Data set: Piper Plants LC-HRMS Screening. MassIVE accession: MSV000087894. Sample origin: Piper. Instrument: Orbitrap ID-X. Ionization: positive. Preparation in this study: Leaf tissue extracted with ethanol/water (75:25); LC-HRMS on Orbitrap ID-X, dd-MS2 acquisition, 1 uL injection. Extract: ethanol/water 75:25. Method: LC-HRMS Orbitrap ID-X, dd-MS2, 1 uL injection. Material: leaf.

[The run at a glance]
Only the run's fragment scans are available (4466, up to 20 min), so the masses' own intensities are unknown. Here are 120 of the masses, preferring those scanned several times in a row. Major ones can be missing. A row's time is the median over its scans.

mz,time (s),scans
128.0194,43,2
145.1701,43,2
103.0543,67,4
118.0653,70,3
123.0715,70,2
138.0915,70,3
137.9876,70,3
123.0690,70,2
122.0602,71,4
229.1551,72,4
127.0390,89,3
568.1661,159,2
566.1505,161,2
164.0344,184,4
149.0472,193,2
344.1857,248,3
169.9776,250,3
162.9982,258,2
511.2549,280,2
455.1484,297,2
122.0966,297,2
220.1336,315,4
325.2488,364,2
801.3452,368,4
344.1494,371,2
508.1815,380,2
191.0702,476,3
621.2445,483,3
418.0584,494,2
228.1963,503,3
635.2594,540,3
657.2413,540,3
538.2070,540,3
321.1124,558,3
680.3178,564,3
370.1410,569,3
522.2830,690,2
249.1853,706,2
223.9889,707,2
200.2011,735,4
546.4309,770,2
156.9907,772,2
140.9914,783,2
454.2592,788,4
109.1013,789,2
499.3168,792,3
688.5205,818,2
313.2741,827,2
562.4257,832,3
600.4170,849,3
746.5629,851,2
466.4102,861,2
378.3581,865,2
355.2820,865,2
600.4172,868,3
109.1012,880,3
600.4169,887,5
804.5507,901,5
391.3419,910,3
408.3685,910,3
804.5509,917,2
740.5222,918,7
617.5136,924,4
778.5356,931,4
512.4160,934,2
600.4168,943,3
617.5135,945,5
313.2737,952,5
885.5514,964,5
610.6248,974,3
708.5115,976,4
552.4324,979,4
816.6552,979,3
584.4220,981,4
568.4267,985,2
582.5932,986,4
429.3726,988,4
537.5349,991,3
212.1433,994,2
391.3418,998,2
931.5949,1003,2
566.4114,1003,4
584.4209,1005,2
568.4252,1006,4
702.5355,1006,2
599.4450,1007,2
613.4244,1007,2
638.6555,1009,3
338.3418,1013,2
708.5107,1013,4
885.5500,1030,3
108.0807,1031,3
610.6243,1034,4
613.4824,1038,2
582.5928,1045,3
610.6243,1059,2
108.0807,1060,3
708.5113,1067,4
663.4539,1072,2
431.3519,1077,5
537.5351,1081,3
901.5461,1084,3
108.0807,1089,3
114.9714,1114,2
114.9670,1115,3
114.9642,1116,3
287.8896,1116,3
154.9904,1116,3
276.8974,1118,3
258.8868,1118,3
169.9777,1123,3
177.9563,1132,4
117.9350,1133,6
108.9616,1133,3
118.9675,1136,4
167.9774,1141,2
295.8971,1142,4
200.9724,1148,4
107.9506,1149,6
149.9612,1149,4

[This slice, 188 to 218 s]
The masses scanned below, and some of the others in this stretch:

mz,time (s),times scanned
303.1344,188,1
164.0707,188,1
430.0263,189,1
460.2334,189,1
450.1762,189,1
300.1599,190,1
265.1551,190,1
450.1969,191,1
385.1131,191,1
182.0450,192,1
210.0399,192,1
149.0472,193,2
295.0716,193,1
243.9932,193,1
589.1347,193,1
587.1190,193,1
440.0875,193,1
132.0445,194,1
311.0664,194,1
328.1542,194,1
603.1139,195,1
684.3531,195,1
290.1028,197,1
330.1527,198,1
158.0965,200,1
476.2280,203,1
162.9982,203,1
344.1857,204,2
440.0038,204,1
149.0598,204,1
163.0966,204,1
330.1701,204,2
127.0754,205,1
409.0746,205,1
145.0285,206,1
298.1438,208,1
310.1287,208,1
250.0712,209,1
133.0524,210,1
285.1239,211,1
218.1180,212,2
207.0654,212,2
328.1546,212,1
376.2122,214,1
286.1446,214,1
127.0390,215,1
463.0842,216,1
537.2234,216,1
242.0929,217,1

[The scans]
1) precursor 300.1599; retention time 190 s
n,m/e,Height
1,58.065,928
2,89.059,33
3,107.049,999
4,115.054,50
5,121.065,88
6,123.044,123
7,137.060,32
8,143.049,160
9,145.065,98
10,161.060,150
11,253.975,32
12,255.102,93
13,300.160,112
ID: Likely C[N+]1(C)CCc2cc(O)c(O)cc2C1Cc1ccc(O)cc1 (C18H22NO3, [M]+). Estimated probability 0.74. Likely class: Isoquinolines and derivatives.
Assigned peaks: 58.065 C3H8N+ dimethyliminium; 107.049 C7H7O+ hydroxybenzyl; 115.054 C9H7+ (C9H15NO3 lost); 121.065 C8H9O+ (C10H13NO2 lost); 123.044 C7H7O2+ (C11H15NO lost); 143.049 C10H7O+ (C8H15NO2 lost); 145.065 C10H9O+ (C8H13NO2 lost); 161.060 C10H9O2+ (C8H13NO lost); 255.102 C16H15O3+ (C2H7N lost); 300.160 C18H22NO3+ (precursor)
Structure candidates for C18H22NO3 [M]+, most likely first: C[N+]1(C)CCc2cc(O)c(O)cc2C1Cc1ccc(O)cc1, p=0.74; something else, p=0.26

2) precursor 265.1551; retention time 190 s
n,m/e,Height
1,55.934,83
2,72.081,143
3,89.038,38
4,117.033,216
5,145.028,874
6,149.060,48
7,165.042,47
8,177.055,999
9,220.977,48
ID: Level 2: Feruloylputrescine | C14H20N2O3 | [M+H]+ | COc1cc(C=CC(=O)NCCCCN)ccc1O. Compound class: Cinnamic acids and derivatives.
Assigned peaks: 72.081 C4H10N+ (C10H11NO3 lost); 89.038 C7H5+ (C7H16N2O3 lost); 117.033 C8H5O+ (C6H16N2O2 lost); 145.028 C9H5O2+; 149.060 C9H9O2+ (C5H12N2O lost); 177.055 C10H9O3+ feruloyl acylium

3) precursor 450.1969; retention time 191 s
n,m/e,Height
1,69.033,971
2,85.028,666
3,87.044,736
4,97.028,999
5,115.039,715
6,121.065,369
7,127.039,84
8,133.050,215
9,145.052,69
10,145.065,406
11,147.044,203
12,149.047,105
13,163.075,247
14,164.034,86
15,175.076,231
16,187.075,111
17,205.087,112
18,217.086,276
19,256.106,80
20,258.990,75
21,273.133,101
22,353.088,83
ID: [M+NH4]+ of C19H28O11; probably osmanthuside H, OCC1(O)COC(OCC2OC(OCCc3ccc(O)cc3)C(O)C(O)C2O)C1O or a near isomer. Estimated probability 0.88. Likely class: Phenols.
Assigned peaks: 69.033 C4H5O+; 85.028 C4H5O2+; 87.044 C4H7O2+; 97.028 C5H5O2+; 115.039 C5H7O3+; 121.065 C8H9O+; 127.039 C6H7O3+; 133.050 C5H9O4+; 145.065 C10H9O+; 147.044 C9H7O2+; 163.075 C10H11O2+; 164.034 C8H6NO3+; 175.076 C11H11O2+; 187.075 C12H11O2+; 217.086 C13H13O3+; 273.133 C13H21O6+ (C6H11NO5 lost)

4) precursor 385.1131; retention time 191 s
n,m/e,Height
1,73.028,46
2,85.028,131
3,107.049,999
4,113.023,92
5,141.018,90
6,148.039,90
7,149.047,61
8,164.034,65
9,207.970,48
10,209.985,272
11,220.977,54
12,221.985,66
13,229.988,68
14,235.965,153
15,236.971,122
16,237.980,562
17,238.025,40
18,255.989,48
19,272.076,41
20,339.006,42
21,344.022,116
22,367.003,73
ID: Fragments with one fitting formula: 141.018 C6H5O4+, 113.023 C5H5O3+, 107.049 C7H7O+, 85.028 C4H5O2+.

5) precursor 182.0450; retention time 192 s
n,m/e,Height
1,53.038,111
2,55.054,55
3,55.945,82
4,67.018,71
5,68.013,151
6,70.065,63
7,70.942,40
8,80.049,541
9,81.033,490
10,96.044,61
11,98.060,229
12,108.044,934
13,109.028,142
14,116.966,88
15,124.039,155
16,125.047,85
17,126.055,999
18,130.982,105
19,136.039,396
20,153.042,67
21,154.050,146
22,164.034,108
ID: Ion C8H8NO4+, likely [M+H]+ of C8H7NO4; structure open. Estimated probability 0.83.
Assigned peaks: 53.038 C4H5+ (C4H3NO4 lost); 67.018 C4H3O+ (C4H5NO3 lost); 68.013 C3H2NO+ (C5H6O3 lost); 80.049 C5H6N+ (C3H2O4 lost); 81.033 C5H5O+ (C3H3NO3 lost); 96.044 C5H6NO+ (C3H2O3 lost); 98.060 C5H8NO+ (C3O3 lost); 108.044 C6H6NO+ (C2H2O3 lost); 109.028 C6H5O2+ (C2H3NO2 lost); 124.039 C6H6NO2+ (C2H2O2 lost); 126.055 C6H8NO2+ (C2O2 lost); 136.039 C7H6NO2+ (CH2O2 lost); 154.050 C7H8NO3+ (CO lost); 164.034 C8H6NO3+ (H2O lost)
Structure candidates for C8H7NO4 [M+H]+, most likely first: O=C1Nc2ccc(O)cc2OC1O, p=0.23; something else, p=0.77

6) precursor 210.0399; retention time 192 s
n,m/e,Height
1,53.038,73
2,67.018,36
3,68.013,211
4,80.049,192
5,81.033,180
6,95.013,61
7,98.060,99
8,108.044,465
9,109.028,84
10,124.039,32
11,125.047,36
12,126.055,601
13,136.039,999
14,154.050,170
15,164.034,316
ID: Ion C9H8NO5+, likely [M+H]+ of C9H7NO5; structure open. Estimated probability 0.75.
Assigned peaks: 53.038 C4H5+ (C5H3NO5 lost); 68.013 C3H2NO+ (C6H6O4 lost); 80.049 C5H6N+ (C4H2O5 lost); 81.033 C5H5O+ (C4H3NO4 lost); 95.013 C5H3O2+ (C4H5NO3 lost); 108.044 C6H6NO+ (C3H2O4 lost); 109.028 C6H5O2+ (C3H3NO3 lost); 126.055 C6H8NO2+ (C3O3 lost); 136.039 C7H6NO2+ (C2H2O3 lost); 154.050 C7H8NO3+ (C2O2 lost); 164.034 C8H6NO3+ (CH2O2 lost)

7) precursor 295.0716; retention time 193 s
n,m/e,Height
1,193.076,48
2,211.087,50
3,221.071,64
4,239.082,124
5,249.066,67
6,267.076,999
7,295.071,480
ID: Ion C16H11N2O4+, likely [M+H]+ of C16H10N2O4; structure open. Estimated probability 0.72.
Assigned peaks: 193.076 C13H9N2+ (C3H2O4 lost); 211.087 C13H11N2O+ (C3O3 lost); 221.071 C14H9N2O+ (C2H2O3 lost); 239.082 C14H11N2O2+ (C2O2 lost); 249.066 C15H9N2O2+ (CH2O2 lost); 267.076 C15H11N2O3+ (CO lost); 295.071 C16H11N2O4+ (precursor)
Structure candidates for C16H10N2O4 [M+H]+, most likely first: 3-(5,6-dihydroxy-1H-indol-3-yl)-1H-indole-5,6-dione, O=C1C=c2[nH]cc(-c3c[nH]c4cc(O)c(O)cc34)c2=CC1=O, p=0.13; 4-(5,6-dihydroxy-1H-indol-2-yl)-1H-indole-5,6-dione, O=C1C=c2[nH]ccc2=C(c2cc3cc(O)c(O)cc3[nH]2)C1=O, p=0.13; 2-(5,6-dihydroxy-1H-indol-2-yl)-1H-indole-5,6-dione, O=C1C=c2cc(-c3cc4cc(O)c(O)cc4[nH]3)[nH]c2=CC1=O, p=0.12; 2-(5,6-dihydroxy-1H-indol-7-yl)-1H-indole-5,6-dione, O=C1C=c2cc(-c3c(O)c(O)cc4cc[nH]c34)[nH]c2=CC1=O, p=0.08; 2-(3,5-dihydroxy-1H-indol-2-yl)-5-hydroxyindol-3-one, O=C1C(c2[nH]c3ccc(O)cc3c2O)=Nc2ccc(O)cc21, p=0.06; something else, p=0.48

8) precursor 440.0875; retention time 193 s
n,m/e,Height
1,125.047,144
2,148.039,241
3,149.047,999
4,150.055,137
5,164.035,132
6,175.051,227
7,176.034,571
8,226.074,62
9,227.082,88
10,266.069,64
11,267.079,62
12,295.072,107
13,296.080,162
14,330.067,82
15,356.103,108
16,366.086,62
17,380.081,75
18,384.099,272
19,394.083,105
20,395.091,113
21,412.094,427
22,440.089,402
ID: Formula candidates: C24H14N3O6+, score 0.70. If right, neutral C24H13N3O6, [M+H]+. Under C24H14N3O6+: peaks explained: 412.094 C23H14N3O5+, 394.083 C23H12N3O4+, 384.099 C22H14N3O4+, 366.086 C22H12N3O3+, 356.103 C21H14N3O3+, 176.034 C9H6NO3+, 164.035 C8H6NO3+, 148.039 C8H6NO2+.

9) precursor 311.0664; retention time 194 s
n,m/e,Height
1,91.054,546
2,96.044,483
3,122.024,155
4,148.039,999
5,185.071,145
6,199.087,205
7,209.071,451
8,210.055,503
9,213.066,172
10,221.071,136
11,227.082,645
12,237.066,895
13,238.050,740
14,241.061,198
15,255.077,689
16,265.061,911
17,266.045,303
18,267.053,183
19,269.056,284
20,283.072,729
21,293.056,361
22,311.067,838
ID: Ion C16H11N2O5+, likely [M+H]+ of C16H10N2O5; structure open. Estimated probability 0.77.
Assigned peaks: 122.024 C6H4NO2+ (C10H7NO3 lost); 148.039 C8H6NO2+ (C8H5NO3 lost); 209.071 C13H9N2O+ (C3H2O4 lost); 210.055 C13H8NO2+ (C3H3NO3 lost); 213.066 C12H9N2O2+ (C4H2O3 lost); 221.071 C14H9N2O+ (C2H2O4 lost); 227.082 C13H11N2O2+ (C3O3 lost); 237.066 C14H9N2O2+ (C2H2O3 lost); 238.050 C14H8NO3+ (C2H3NO2 lost); 255.077 C14H11N2O3+ (C2O2 lost); 265.061 C15H9N2O3+ (CH2O2 lost); 266.045 C15H8NO4+ (CH3NO lost); 267.053 C15H9NO4+•; 269.056 C14H9N2O4+ (C2H2O lost); 283.072 C15H11N2O4+ (CO lost); 293.056 C16H9N2O4+ (H2O lost); 311.067 C16H11N2O5+ (precursor)

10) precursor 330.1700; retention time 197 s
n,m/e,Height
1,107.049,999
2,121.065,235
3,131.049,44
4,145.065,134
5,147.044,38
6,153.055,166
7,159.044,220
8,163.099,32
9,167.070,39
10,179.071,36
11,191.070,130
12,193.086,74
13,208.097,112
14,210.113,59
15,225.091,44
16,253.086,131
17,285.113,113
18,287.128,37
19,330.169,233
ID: The ion is C19H24NO4+. Estimated probability 0.98.
Assigned peaks: 107.049 C7H7O+; 121.065 C8H9O+; 131.049 C9H7O+ (C10H17NO3 lost); 145.065 C10H9O+ (C9H15NO3 lost); 153.055 C8H9O3+ (C11H15NO lost); 159.044 C10H7O2+ (C9H17NO2 lost); 191.070 C11H11O3+ (C8H13NO lost); 193.086 C11H13O3+ (C8H11NO lost); 208.097 C11H14NO3+ (C8H10O lost); 210.113 C11H16NO3+ (C8H8O lost); 225.091 C15H13O2+ (C4H11NO2 lost); 253.086 C16H13O3+; 330.169 C19H24NO4+ (precursor)

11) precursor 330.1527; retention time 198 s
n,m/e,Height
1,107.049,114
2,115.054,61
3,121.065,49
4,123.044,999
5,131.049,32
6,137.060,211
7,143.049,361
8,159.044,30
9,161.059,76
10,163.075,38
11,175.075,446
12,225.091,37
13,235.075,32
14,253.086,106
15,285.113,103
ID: Ion formula probably C19H24NO2S+. Estimated probability 0.75.
Assigned peaks: 107.049 C7H7O+; 115.054 C9H7+; 121.065 C8H9O+; 123.044 C7H7O2+; 137.060 C8H9O2+ (C11H15NS lost); 143.049 C10H7O+ (C9H17NOS lost); 161.059 C10H9O2+ (C9H15NS lost); 175.075 C11H11O2+ (C8H13NS lost)

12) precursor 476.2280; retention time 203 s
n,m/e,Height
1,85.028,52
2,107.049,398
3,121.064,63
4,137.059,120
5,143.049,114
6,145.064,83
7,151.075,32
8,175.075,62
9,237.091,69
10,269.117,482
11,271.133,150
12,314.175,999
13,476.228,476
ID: Ion formula probably C25H34NO8+. Estimated probability 0.82.
Assigned peaks: 85.028 C4H5O2+; 107.049 C7H7O+; 121.064 C8H9O+; 137.059 C8H9O2+; 143.049 C10H7O+; 145.064 C10H9O+; 175.075 C11H11O2+; 237.091 C16H13O2+; 269.117 C17H17O3+; 271.133 C17H19O3+; 314.175 C19H24NO3+ (C6H10O5 lost); 476.228 C25H34NO8+ (precursor)
Structure candidates for C25H34NO8 [M]+, most likely first: COc1cc2c(cc1O)C(Cc1ccc(OC3OC(CO)C(O)C(O)C3O)cc1)[N+](C)(C)CC2, p=0.18; something else, p=0.82

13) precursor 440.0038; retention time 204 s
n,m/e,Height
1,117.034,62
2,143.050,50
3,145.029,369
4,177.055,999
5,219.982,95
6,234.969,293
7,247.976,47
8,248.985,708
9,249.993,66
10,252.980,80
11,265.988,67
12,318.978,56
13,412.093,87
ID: Formula candidates: C15H10N3O11S+, score 0.30.

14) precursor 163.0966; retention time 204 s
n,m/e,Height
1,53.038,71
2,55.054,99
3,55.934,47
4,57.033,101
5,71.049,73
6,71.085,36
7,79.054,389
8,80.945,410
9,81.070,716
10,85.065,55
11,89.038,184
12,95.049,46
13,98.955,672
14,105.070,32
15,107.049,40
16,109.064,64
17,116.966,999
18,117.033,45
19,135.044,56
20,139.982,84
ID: Ion formula probably C7H15O4+. Some main peaks are unassigned, so the spectrum may be mixed.

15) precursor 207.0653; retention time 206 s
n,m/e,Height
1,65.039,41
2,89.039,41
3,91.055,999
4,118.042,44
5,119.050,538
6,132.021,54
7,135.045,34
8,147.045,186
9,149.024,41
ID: The ion is C11H11O4+. A better scan would help confirm this. Estimated probability 0.97.
Assigned peaks: 65.039 C5H5+ (C6H6O4 lost); 89.039 C7H5+ (C4H6O4 lost); 91.055 C7H7+ (C4H4O4 lost); 119.050 C8H7O+ (C3H4O3 lost)

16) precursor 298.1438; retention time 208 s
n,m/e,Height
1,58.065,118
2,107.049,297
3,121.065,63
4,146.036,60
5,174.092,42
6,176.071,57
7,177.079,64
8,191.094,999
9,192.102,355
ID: Ion C18H20NO3+, likely [M]+ of C18H20NO3; structure open. Estimated probability 0.75.
Assigned peaks: 58.065 C3H8N+; 107.049 C7H7O+ (C11H13NO2 lost); 121.065 C8H9O+ (C10H11NO2 lost); 174.092 C11H12NO+ (C7H8O2 lost); 176.071 C10H10NO2+ (C8H10O lost); 191.094 C11H13NO2+•; 192.102 C11H14NO2+ (C7H6O lost)
Structure candidates for C18H20NO3 [M]+, most likely first: C[N+]1(C)C=Cc2cc(O)c(O)cc2C1Cc1ccc(O)cc1, p=0.50; something else, p=0.50

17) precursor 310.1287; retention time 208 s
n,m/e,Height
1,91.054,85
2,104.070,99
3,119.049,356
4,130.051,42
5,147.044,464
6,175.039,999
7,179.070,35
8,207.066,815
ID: The ion is C15H20NO6+. Estimated probability 1.00. Likely class: Cinnamic acids and derivatives.
Assigned peaks: 91.054 C7H7+; 104.070 C4H10NO2+; 119.049 C8H7O+ (C7H13NO5 lost); 130.051 C5H8NO3+ (C10H12O3 lost); 147.044 C9H7O2+ (C6H13NO4 lost); 175.039 C10H7O3+ (C5H13NO3 lost); 207.066 C11H11O4+ (C4H9NO2 lost)

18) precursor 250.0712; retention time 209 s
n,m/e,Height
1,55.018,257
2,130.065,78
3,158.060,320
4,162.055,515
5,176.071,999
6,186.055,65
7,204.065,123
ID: Ion C12H12NO5+, likely [M+H]+ of C12H11NO5; structure open. Estimated probability 0.73.
Assigned peaks: 55.018 C3H3O+ (C9H9NO4 lost); 130.065 C9H8N+ (C3H4O5 lost); 158.060 C10H8NO+ (C2H4O4 lost); 162.055 C9H8NO2+ (C3H4O3 lost); 176.071 C10H10NO2+ (C2H2O3 lost); 186.055 C11H8NO2+ (CH2O2 + H2O lost); 204.065 C11H10NO3+ (CH2O2 lost)

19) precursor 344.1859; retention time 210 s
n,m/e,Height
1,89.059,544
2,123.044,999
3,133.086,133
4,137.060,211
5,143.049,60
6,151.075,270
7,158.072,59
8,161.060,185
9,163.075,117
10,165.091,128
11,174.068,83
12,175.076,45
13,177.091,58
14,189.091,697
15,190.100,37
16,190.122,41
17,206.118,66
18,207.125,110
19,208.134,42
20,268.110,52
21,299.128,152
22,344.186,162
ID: The ion is C20H26NO4+. Estimated probability 1.00. Likely class: Isoquinolines and derivatives.
Assigned peaks: 123.044 C7H7O2+; 137.060 C8H9O2+; 143.049 C10H7O+; 151.075 C9H11O2+ (C11H15NO2 lost); 161.060 C10H9O2+ (C10H17NO2 lost); 163.075 C10H11O2+ (C10H15NO2 lost); 165.091 C10H13O2+ (C10H13NO2 lost); 175.076 C11H11O2+ (C9H15NO2 lost); 177.091 C11H13O2+ (C9H13NO2 lost); 189.091 C12H13O2+ (C8H13NO2 lost); 190.122 C12H16NO+ (C8H10O3 lost); 206.118 C12H16NO2+ (C8H10O2 lost); 207.125 C12H17NO2+•; 299.128 C18H19O4+ (C2H7N lost); 344.186 C20H26NO4+ (precursor)

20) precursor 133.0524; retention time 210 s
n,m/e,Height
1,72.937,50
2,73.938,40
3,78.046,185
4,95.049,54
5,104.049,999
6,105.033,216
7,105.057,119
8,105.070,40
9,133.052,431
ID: Neutral losses: CO to 105.057. Fragments with one fitting formula: 104.049 C7H6N+.

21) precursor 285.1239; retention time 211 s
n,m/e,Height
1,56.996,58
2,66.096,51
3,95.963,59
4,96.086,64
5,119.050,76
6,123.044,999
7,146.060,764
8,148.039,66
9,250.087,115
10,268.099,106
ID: The ion is C16H17N2O3+. Estimated probability 0.97.
Assigned peaks: 56.996 C2HO2+; 119.050 C8H7O+ (C8H10N2O2 lost); 123.044 C7H7O2+ (C9H10N2O lost); 146.060 C9H8NO+ (C7H9NO2 lost); 148.039 C8H6NO2+ (C8H11NO lost); 250.087 C16H12NO2+ (H2O + NH3 lost)

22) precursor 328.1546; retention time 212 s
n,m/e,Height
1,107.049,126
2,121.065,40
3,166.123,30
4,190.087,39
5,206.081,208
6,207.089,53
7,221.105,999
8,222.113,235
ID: The ion is C19H22NO4+. Estimated probability 1.00.
Assigned peaks: 107.049 C7H7O+; 206.081 C11H12NO3+ (C8H10O lost); 221.105 C12H15NO3+•; 222.113 C12H16NO3+ (C7H6O lost)

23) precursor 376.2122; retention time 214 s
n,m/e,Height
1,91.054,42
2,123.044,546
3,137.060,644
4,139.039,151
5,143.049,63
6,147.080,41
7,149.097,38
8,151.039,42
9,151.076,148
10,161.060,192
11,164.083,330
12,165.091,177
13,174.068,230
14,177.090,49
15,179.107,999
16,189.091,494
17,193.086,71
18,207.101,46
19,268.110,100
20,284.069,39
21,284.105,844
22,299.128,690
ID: The ion is C21H30NO5+. Estimated probability 0.95.
Assigned peaks: 91.054 C7H7+; 123.044 C7H7O2+; 137.060 C8H9O2+; 139.039 C7H7O3+; 143.049 C10H7O+; 147.080 C10H11O+; 151.039 C8H7O3+; 151.076 C9H11O2+; 161.060 C10H9O2+; 164.083 C10H12O2+•; 165.091 C10H13O2+; 174.068 C11H10O2+•; 177.090 C11H13O2+ (C10H17NO3 lost); 179.107 C11H15O2+ (C10H15NO3 lost); 189.091 C12H13O2+ (C9H17NO3 lost); 193.086 C11H13O3+ (C10H17NO2 lost); 207.101 C12H15O3+ (C9H15NO2 lost); 299.128 C18H19O4+

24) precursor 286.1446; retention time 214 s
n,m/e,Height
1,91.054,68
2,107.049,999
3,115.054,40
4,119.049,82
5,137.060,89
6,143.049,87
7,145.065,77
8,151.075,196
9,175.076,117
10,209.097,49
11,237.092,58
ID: Level 2: Coclaurine | C17H19NO3 | [M+H]+ | COc1cc2c(cc1O)C(Cc1ccc(O)cc1)NCC2. (Organoheterocyclic compounds / Isoquinolines and derivatives).
Assigned peaks: 91.054 C7H7+ benzyl/tropylium; 107.049 C7H7O+ hydroxybenzyl; 115.054 C9H7+ (C8H13NO3 lost); 137.060 C8H9O2+ (C9H11NO lost); 143.049 C10H7O+ (C7H13NO2 lost); 145.065 C10H9O+ (C7H11NO2 lost); 151.075 C9H11O2+ (C8H9NO lost); 175.076 C11H11O2+ (C6H9NO lost); 209.097 C15H13O+ (C2H7NO2 lost); 237.092 C16H13O2+

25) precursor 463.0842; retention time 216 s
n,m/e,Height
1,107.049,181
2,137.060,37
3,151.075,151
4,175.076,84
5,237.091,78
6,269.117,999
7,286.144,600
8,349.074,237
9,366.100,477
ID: Fragments with one fitting formula: 151.075 C9H11O2+, 107.049 C7H7O+. Formula candidates: C20H20ClN4O5S+, score 0.09.

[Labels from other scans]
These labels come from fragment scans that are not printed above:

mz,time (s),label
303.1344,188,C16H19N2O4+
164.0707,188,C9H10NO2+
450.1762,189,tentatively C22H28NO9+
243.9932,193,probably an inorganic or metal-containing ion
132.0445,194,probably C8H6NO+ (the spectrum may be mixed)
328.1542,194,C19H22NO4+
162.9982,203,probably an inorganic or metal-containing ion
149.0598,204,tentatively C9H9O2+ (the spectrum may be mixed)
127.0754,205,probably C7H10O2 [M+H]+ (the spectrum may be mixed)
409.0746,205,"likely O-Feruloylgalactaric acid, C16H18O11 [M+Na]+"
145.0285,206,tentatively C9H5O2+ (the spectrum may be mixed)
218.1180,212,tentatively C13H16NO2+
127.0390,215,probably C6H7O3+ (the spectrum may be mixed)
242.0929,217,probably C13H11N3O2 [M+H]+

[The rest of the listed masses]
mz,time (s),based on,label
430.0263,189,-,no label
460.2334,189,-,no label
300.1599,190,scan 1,"likely C[N+]1(C)CCc2cc(O)c(O)cc2C1Cc1ccc(O)cc1, C18H22NO3 [M]+"
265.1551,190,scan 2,"putatively Feruloylputrescine, C14H20N2O3 [M+H]+"
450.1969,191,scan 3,"likely osmanthuside H or an isomer, C19H28O11 [M+NH4]+"
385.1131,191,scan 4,no label
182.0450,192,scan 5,probably C8H7NO4 [M+H]+
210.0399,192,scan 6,probably C9H7NO5 [M+H]+
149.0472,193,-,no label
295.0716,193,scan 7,probably C16H10N2O4 [M+H]+
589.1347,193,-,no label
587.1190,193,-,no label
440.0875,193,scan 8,no label
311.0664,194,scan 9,probably C16H10N2O5 [M+H]+
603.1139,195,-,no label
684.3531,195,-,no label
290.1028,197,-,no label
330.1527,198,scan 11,tentatively C19H24NO2S+
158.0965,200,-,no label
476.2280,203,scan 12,tentatively C25H34NO8+
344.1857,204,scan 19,C20H26NO4+
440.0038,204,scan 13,no label
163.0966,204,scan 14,tentatively C7H15O4+ (the spectrum may be mixed)
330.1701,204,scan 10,C19H24NO4+
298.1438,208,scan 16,probably C18H20NO3 [M]+
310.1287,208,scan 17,C15H20NO6+
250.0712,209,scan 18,probably C12H11NO5 [M+H]+
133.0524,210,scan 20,no label
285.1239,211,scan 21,C16H17N2O3+
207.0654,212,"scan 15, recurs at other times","probably C11H11O4+ (perhaps background, or a peak's tail)"
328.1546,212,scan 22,C19H22NO4+
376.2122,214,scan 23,C21H30NO5+
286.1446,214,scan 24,"putatively Coclaurine, C17H19NO3 [M+H]+"
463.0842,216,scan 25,no label
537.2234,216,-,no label